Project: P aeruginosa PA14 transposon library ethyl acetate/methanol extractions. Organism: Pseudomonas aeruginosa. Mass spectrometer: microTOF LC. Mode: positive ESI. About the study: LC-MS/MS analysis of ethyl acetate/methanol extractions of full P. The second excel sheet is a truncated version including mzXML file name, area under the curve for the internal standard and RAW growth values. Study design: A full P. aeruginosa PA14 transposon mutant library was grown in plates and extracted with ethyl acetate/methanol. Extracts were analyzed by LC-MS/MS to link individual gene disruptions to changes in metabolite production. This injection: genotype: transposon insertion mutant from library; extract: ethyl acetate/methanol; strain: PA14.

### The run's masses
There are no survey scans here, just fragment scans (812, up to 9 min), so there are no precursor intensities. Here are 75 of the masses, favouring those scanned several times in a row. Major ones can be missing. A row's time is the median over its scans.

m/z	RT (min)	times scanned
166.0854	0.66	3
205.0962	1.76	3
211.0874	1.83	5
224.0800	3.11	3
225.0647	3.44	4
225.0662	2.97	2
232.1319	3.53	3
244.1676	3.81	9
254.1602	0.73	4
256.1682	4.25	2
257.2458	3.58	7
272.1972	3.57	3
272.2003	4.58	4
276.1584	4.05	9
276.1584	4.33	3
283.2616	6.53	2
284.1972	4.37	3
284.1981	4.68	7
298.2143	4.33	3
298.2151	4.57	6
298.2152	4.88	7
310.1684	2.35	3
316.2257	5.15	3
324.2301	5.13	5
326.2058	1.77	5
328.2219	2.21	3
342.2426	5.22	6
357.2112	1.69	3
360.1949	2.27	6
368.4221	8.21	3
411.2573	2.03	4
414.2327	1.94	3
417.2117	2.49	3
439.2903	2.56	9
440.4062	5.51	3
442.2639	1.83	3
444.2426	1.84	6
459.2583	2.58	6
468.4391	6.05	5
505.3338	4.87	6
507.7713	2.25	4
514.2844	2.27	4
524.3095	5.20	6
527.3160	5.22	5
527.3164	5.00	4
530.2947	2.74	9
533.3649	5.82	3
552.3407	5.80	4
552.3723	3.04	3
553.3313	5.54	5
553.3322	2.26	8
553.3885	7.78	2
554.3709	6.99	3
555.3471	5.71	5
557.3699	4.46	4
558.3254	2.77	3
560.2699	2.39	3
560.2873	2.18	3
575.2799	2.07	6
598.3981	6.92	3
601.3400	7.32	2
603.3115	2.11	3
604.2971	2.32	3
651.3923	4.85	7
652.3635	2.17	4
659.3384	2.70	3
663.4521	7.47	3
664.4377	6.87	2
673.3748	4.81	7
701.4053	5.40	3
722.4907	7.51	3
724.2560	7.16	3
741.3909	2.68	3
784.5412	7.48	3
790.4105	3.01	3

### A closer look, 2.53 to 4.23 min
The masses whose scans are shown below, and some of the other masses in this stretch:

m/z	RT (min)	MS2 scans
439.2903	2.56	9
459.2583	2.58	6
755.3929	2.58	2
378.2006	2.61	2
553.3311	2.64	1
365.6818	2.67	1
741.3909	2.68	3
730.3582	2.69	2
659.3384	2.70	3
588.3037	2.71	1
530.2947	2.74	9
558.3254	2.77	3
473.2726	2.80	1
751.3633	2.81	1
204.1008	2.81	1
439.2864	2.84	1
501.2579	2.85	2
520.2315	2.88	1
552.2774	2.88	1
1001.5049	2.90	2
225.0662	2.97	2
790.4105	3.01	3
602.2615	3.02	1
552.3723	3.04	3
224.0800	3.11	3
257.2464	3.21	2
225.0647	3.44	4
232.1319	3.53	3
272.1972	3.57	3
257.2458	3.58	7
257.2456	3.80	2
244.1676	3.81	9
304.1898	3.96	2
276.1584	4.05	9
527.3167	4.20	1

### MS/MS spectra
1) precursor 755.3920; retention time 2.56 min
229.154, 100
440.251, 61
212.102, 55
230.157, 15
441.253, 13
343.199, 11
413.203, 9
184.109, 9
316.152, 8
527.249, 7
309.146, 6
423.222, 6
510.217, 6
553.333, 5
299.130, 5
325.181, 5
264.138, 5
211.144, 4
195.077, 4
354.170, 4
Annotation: Likely formula C33H54N8O12 ([M+H]+, ion C33H55N8O12+).
Peaks: 264.138 C18H18NO+ | 212.102 C9H14N3O3+ | 211.144 C11H19N2O2+ | 195.077 C9H11N2O3+ | 184.109 C8H14N3O2+

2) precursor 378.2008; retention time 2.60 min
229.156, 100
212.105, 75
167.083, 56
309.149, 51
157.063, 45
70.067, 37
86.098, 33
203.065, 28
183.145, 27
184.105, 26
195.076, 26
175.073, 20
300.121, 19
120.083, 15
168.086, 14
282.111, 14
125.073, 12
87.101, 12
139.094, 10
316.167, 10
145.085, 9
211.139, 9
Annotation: Probably not a sample metabolite as such: magnesium adduct ion, MgC18H30N2O5+.

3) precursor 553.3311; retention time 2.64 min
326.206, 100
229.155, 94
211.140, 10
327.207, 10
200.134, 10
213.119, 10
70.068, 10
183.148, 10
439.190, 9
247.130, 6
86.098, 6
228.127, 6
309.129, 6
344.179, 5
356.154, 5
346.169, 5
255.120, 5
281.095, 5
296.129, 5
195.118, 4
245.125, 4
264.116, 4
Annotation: [M+H]+ of C26H44N6O7; a weak lead is CCC(C)C(NC(=O)C(N)CC(N)=O)C(=O)N1CCCC1C(=O)N1CCCC1C(=O)NC(CC(C)C)C(=O)O or something close to it. A better scan would help confirm this.
Chance of each structure for C26H44N6O7 [M+H]+: CCC(C)C(NC(=O)C(N)CC(N)=O)C(=O)N1CCCC1C(=O)N1CCCC1C(=O)NC(CC(C)C)C(=O)O, p=25% | CCC(C)C(NC(=O)C1CCCN1C(=O)C1CCCN1C(=O)C(NC(=O)C(N)CC(N)=O)C(C)CC)C(=O)O (in silico), p=7% | none of these, p=68%
Peaks: 439.190 C18H27N6O7+ | 356.154 C14H22N5O6+ | 344.179 C15H26N3O6+ | 296.129 C18H18NO3+ | 264.116 C9H18N3O6+ | 245.125 C9H17N4O4+ | 229.155 C11H21N2O3+ | 228.127 C12H14N5+ | 213.119 C5H17N4O5+ | 211.140 C6H19N4O4+ | 183.148 C10H19N2O+ | 86.098 C5H12N+

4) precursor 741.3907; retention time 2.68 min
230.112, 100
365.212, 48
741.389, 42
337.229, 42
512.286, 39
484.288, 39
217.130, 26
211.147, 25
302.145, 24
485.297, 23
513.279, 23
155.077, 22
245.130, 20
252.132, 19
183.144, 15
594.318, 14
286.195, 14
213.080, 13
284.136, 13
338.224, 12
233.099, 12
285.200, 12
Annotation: [M+H]+ of C36H52N8O9; a weak lead is CCC(C)C(NC(=O)C1CCCN1C(=O)CNC(=O)C1CCCN1C(=O)C(N)Cc1ccccc1)C(=O)N1CCCC1C(=O)NC(CC(N)=O)C(=O)O or something close to it.
Peaks: 741.389 C36H53N8O9+ precursor | 286.195 C11H24N7O2+ | 217.130 C8H17N4O3+ | 211.147 C16H19+

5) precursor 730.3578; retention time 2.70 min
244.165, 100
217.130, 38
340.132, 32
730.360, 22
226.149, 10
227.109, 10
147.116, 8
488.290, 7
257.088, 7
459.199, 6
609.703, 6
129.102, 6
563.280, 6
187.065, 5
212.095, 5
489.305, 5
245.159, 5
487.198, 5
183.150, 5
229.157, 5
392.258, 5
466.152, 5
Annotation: Likely formula C35H51N7O8S ([M+H]+, ion C35H52N7O8S+).
Peaks: 730.360 C35H52N7O8S+ precursor | 244.165 C11H22N3O3+ | 226.149 C6H20N5O4+ | 217.130 C8H17N4O3+ | 187.065 C6H11N4OS+ | 183.150 C10H19N2O+ | 147.116 C11H15+ | 129.102 C6H13N2O+

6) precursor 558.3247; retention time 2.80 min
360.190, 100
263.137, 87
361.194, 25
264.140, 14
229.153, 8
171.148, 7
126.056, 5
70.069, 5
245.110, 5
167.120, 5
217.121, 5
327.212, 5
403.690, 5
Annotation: [M+H]+ of C29H43N5O6; probably CC(C)C(N)C(=O)NC(C(=O)N1CCCC1C(=O)N1CCCC1C(=O)NC(Cc1ccccc1)C(=O)O)C(C)C or a near isomer.
Peaks: 245.110 C10H17N2O5+ | 229.153 C11H21N2O3+ | 217.121 C14H17O2+ | 171.148 C9H19N2O+ | 126.056 C6H8NO2+

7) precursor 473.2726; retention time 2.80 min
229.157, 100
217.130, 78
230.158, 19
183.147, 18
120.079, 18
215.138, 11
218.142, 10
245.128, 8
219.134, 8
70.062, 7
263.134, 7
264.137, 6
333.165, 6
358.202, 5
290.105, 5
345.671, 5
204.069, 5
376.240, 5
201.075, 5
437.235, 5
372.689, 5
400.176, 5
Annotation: Likely formula C25H36N4O5 ([M+H]+, ion C25H37N4O5+). A better scan would help confirm this.
Chance of each structure for C25H36N4O5 [M+H]+: CCC(C)C(NC(=O)C1CCCN1C(=O)C(Cc1ccccc1)NC(=O)C1CCCN1)C(=O)O (in silico), p=12% | none of these, p=88%
Peaks: 376.240 C24H30N3O+ | 358.202 C21H28NO4+ | 290.105 C15H16NO5+ | 263.134 C9H19N4O5+ | 245.128 C14H17N2O2+ | 217.130 C8H17N4O3+ | 215.138 C10H19N2O3+ | 183.147 C10H19N2O+ | 120.079 C8H10N+

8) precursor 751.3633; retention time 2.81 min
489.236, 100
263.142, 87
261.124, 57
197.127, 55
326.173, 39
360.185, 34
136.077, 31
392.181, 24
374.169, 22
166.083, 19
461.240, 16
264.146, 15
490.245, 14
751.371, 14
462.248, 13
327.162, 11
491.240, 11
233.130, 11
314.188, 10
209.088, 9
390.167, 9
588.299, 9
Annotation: [M+H]+ of C38H50N6O10; a weak lead is CC(C)C(NC(=O)C1CCCN1C(=O)C(N)Cc1ccc(O)cc1)C(=O)NC(CCC(=O)O)C(=O)N1CCCC1C(=O)NC(Cc1ccccc1)C(=O)O or something close to it. A better scan would help confirm this.
Peaks: 751.371 C38H51N6O10+ precursor | 261.124 C14H17N2O3+ | 209.088 C5H13N4O5+ | 166.083 C4H12N3O4+ | 136.077 C8H10NO+

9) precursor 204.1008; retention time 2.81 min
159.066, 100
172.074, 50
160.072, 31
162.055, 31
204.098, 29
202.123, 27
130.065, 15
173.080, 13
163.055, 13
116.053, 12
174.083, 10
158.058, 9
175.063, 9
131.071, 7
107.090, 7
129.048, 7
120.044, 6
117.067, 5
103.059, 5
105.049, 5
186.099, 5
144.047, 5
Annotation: Likely formula C12H13NO2 ([M+H]+, ion C12H14NO2+).

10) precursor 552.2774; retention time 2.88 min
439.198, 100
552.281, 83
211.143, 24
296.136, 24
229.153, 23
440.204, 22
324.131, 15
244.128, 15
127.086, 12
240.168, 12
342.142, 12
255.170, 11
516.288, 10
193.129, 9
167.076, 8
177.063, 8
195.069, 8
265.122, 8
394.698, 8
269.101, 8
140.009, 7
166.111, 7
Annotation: [M+Na]+ of C27H39N5O6; a weak lead is CCC(C)C(NC(=O)C1CCCN1C(=O)CNC(=O)C1CCCN1C(=O)C(N)Cc1ccccc1)C(=O)O or something close to it. Another ion of the same compound would help confirm this.
Peaks: 552.281 C27H39N5NaO6+ precursor | 516.288 C26H38N5O6+ loss of CHNa | 193.129 C6H17N4O3+

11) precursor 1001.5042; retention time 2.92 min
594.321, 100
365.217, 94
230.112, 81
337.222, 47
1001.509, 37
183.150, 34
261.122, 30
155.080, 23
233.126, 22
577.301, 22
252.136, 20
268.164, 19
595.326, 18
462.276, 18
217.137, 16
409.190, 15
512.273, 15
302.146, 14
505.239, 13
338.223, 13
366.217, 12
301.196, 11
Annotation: Tentative composition C50H69N10O12+.
Chance of each structure for C50H68N10O12 [M+H]+: CCC(C)C(NC(=O)C1CCCN1C(=O)CNC(=O)C1CCCN1C(=O)C(Cc1ccccc1)NC(=O)C1CCCN1C(=O)C(N)Cc1ccc(O)cc1)C(=O)N1CCCC1C(=O)NC(CC(N)=O)C(=O)O, p=23% | none of these, p=77%
Peaks: 1001.509 C50H69N10O12+ precursor | 183.150 C10H19N2O+

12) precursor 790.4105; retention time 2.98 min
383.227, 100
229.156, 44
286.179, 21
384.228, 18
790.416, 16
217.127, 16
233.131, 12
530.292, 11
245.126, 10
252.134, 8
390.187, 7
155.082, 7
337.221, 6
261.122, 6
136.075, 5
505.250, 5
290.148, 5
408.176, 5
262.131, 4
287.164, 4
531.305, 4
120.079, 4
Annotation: [M+H]+ of C41H55N7O9; a weak lead is CCC(C)C(NC(=O)C1CCCN1C(=O)CNC(=O)C1CCCN1C(=O)C(Cc1ccccc1)NC(=O)C1CCCN1C(=O)C(N)Cc1ccc(O)cc1)C(=O)O or something close to it.
Peaks: 790.416 C41H56N7O9+ precursor | 252.134 C12H18N3O3+ | 233.131 C18H17+ | 155.082 C7H11N2O2+ | 136.075 C8H10NO+ | 120.079 C8H10N+

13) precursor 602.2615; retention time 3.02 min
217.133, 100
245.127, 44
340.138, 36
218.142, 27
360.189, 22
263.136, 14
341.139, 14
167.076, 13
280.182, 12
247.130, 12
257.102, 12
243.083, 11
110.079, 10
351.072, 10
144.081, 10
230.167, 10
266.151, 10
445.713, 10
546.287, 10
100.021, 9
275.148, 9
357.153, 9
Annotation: Likely formula C29H39N5O7S ([M+H]+, ion C29H40N5O7S+). A better scan would help confirm this.
Chance of each structure for C29H39N5O7S [M+H]+: CSCCC(NC(=O)C1CCC(=O)N1)C(=O)N1CCCC1C(=O)NC(Cc1ccccc1)C(=O)N1CCCC1C(=O)O (in silico), p=16% | none of these, p=84%
Peaks: 263.136 C9H19N4O5+ | 245.127 C14H17N2O2+ | 217.133 C13H17N2O+ | 144.081 C10H10N+ | 100.021 C4H6NS+

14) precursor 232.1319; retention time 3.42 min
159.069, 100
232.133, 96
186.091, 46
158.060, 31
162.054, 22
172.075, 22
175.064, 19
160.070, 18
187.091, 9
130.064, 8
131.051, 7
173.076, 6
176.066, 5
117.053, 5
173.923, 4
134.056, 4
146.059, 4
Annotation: [M+H]+ of C14H17NO2; best candidate, uncertain: 1-hydroxy-2-pentylquinolin-4-one, CCCCCc1cc(=O)c2ccccc2n1O.
Chance of each structure for C14H17NO2 [M+H]+: 1-hydroxy-2-pentylquinolin-4-one, CCCCCc1cc(=O)c2ccccc2n1O, p=57% | none of these, p=43%
Peaks: 232.133 C14H18NO2+ precursor | 186.091 C12H12NO+ loss of C2H6O | 172.075 C11H10NO+ loss of C3H8O | 162.054 C9H8NO2+ loss of C5H10 | 158.060 C10H8NO+ loss of C4H10O | 146.059 C9H8NO+ loss of C5H10O | 130.064 C9H8N+

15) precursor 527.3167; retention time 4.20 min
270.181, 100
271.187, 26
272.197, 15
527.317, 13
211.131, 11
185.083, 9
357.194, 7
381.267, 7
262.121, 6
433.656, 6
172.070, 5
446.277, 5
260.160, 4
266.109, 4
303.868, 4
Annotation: [M+Na]+ of C26H48O9; a weak lead is Rha-C10-C10, CCCCCCCC(CC(=O)O)OC(=O)CC(CCCCCCC)OC1OC(C)C(O)C(O)C1O or something close to it.
Peaks: 527.317 C26H48NaO9+ precursor | 381.267 C22H37O5+ | 357.194 C18H29O7+ | 185.083 C9H13O4+

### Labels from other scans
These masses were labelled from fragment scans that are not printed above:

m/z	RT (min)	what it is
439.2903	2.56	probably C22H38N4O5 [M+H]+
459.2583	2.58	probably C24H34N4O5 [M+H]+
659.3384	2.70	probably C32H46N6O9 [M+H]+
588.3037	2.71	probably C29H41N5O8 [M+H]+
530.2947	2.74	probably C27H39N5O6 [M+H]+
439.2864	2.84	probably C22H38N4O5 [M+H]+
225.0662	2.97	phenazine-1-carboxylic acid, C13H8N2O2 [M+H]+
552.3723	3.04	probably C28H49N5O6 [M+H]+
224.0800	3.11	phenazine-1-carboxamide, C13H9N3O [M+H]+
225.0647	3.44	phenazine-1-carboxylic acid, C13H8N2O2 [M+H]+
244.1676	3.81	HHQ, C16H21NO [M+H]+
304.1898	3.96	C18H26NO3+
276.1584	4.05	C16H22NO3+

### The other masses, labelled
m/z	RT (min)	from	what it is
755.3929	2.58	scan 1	probably C33H54N8O12 [M+H]+
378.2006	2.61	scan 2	probably a magnesium adduct ion
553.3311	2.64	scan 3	tentatively CCC(C)C(NC(=O)C(N)CC(N)=O)C(=O)N1CCCC1C(=O)N1CCCC1C(=O)NC(CC(C)C)C(=O)O or an isomer, C26H44N6O7 [M+H]+
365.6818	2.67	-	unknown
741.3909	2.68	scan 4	tentatively CCC(C)C(NC(=O)C1CCCN1C(=O)CNC(=O)C1CCCN1C(=O)C(N)Cc1ccccc1)C(=O)N1CCCC1C(=O)NC(CC(N)=O)C(=O)O or an isomer, C36H52N8O9 [M+H]+
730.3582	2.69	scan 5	probably C35H51N7O8S [M+H]+
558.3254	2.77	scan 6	likely CC(C)C(N)C(=O)NC(C(=O)N1CCCC1C(=O)N1CCCC1C(=O)NC(Cc1ccccc1)C(=O)O)C(C)C or an isomer, C29H43N5O6 [M+H]+
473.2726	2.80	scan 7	probably C25H36N4O5 [M+H]+
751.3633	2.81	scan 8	tentatively CC(C)C(NC(=O)C1CCCN1C(=O)C(N)Cc1ccc(O)cc1)C(=O)NC(CCC(=O)O)C(=O)N1CCCC1C(=O)NC(Cc1ccccc1)C(=O)O or an isomer, C38H50N6O10 [M+H]+
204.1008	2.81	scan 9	probably C12H13NO2 [M+H]+
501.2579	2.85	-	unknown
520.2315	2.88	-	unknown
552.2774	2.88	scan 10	tentatively CCC(C)C(NC(=O)C1CCCN1C(=O)CNC(=O)C1CCCN1C(=O)C(N)Cc1ccccc1)C(=O)O or an isomer, C27H39N5O6 [M+Na]+
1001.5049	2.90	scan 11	tentatively C50H69N10O12+
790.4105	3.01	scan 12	tentatively CCC(C)C(NC(=O)C1CCCN1C(=O)CNC(=O)C1CCCN1C(=O)C(Cc1ccccc1)NC(=O)C1CCCN1C(=O)C(N)Cc1ccc(O)cc1)C(=O)O or an isomer, C41H55N7O9 [M+H]+
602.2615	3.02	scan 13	probably C29H39N5O7S [M+H]+
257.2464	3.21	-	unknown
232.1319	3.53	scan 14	tentatively 1-hydroxy-2-pentylquinolin-4-one, C14H17NO2 [M+H]+
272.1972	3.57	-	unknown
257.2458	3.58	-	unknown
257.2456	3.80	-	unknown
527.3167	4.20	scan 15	tentatively Rha-C10-C10 or an isomer, C26H48O9 [M+Na]+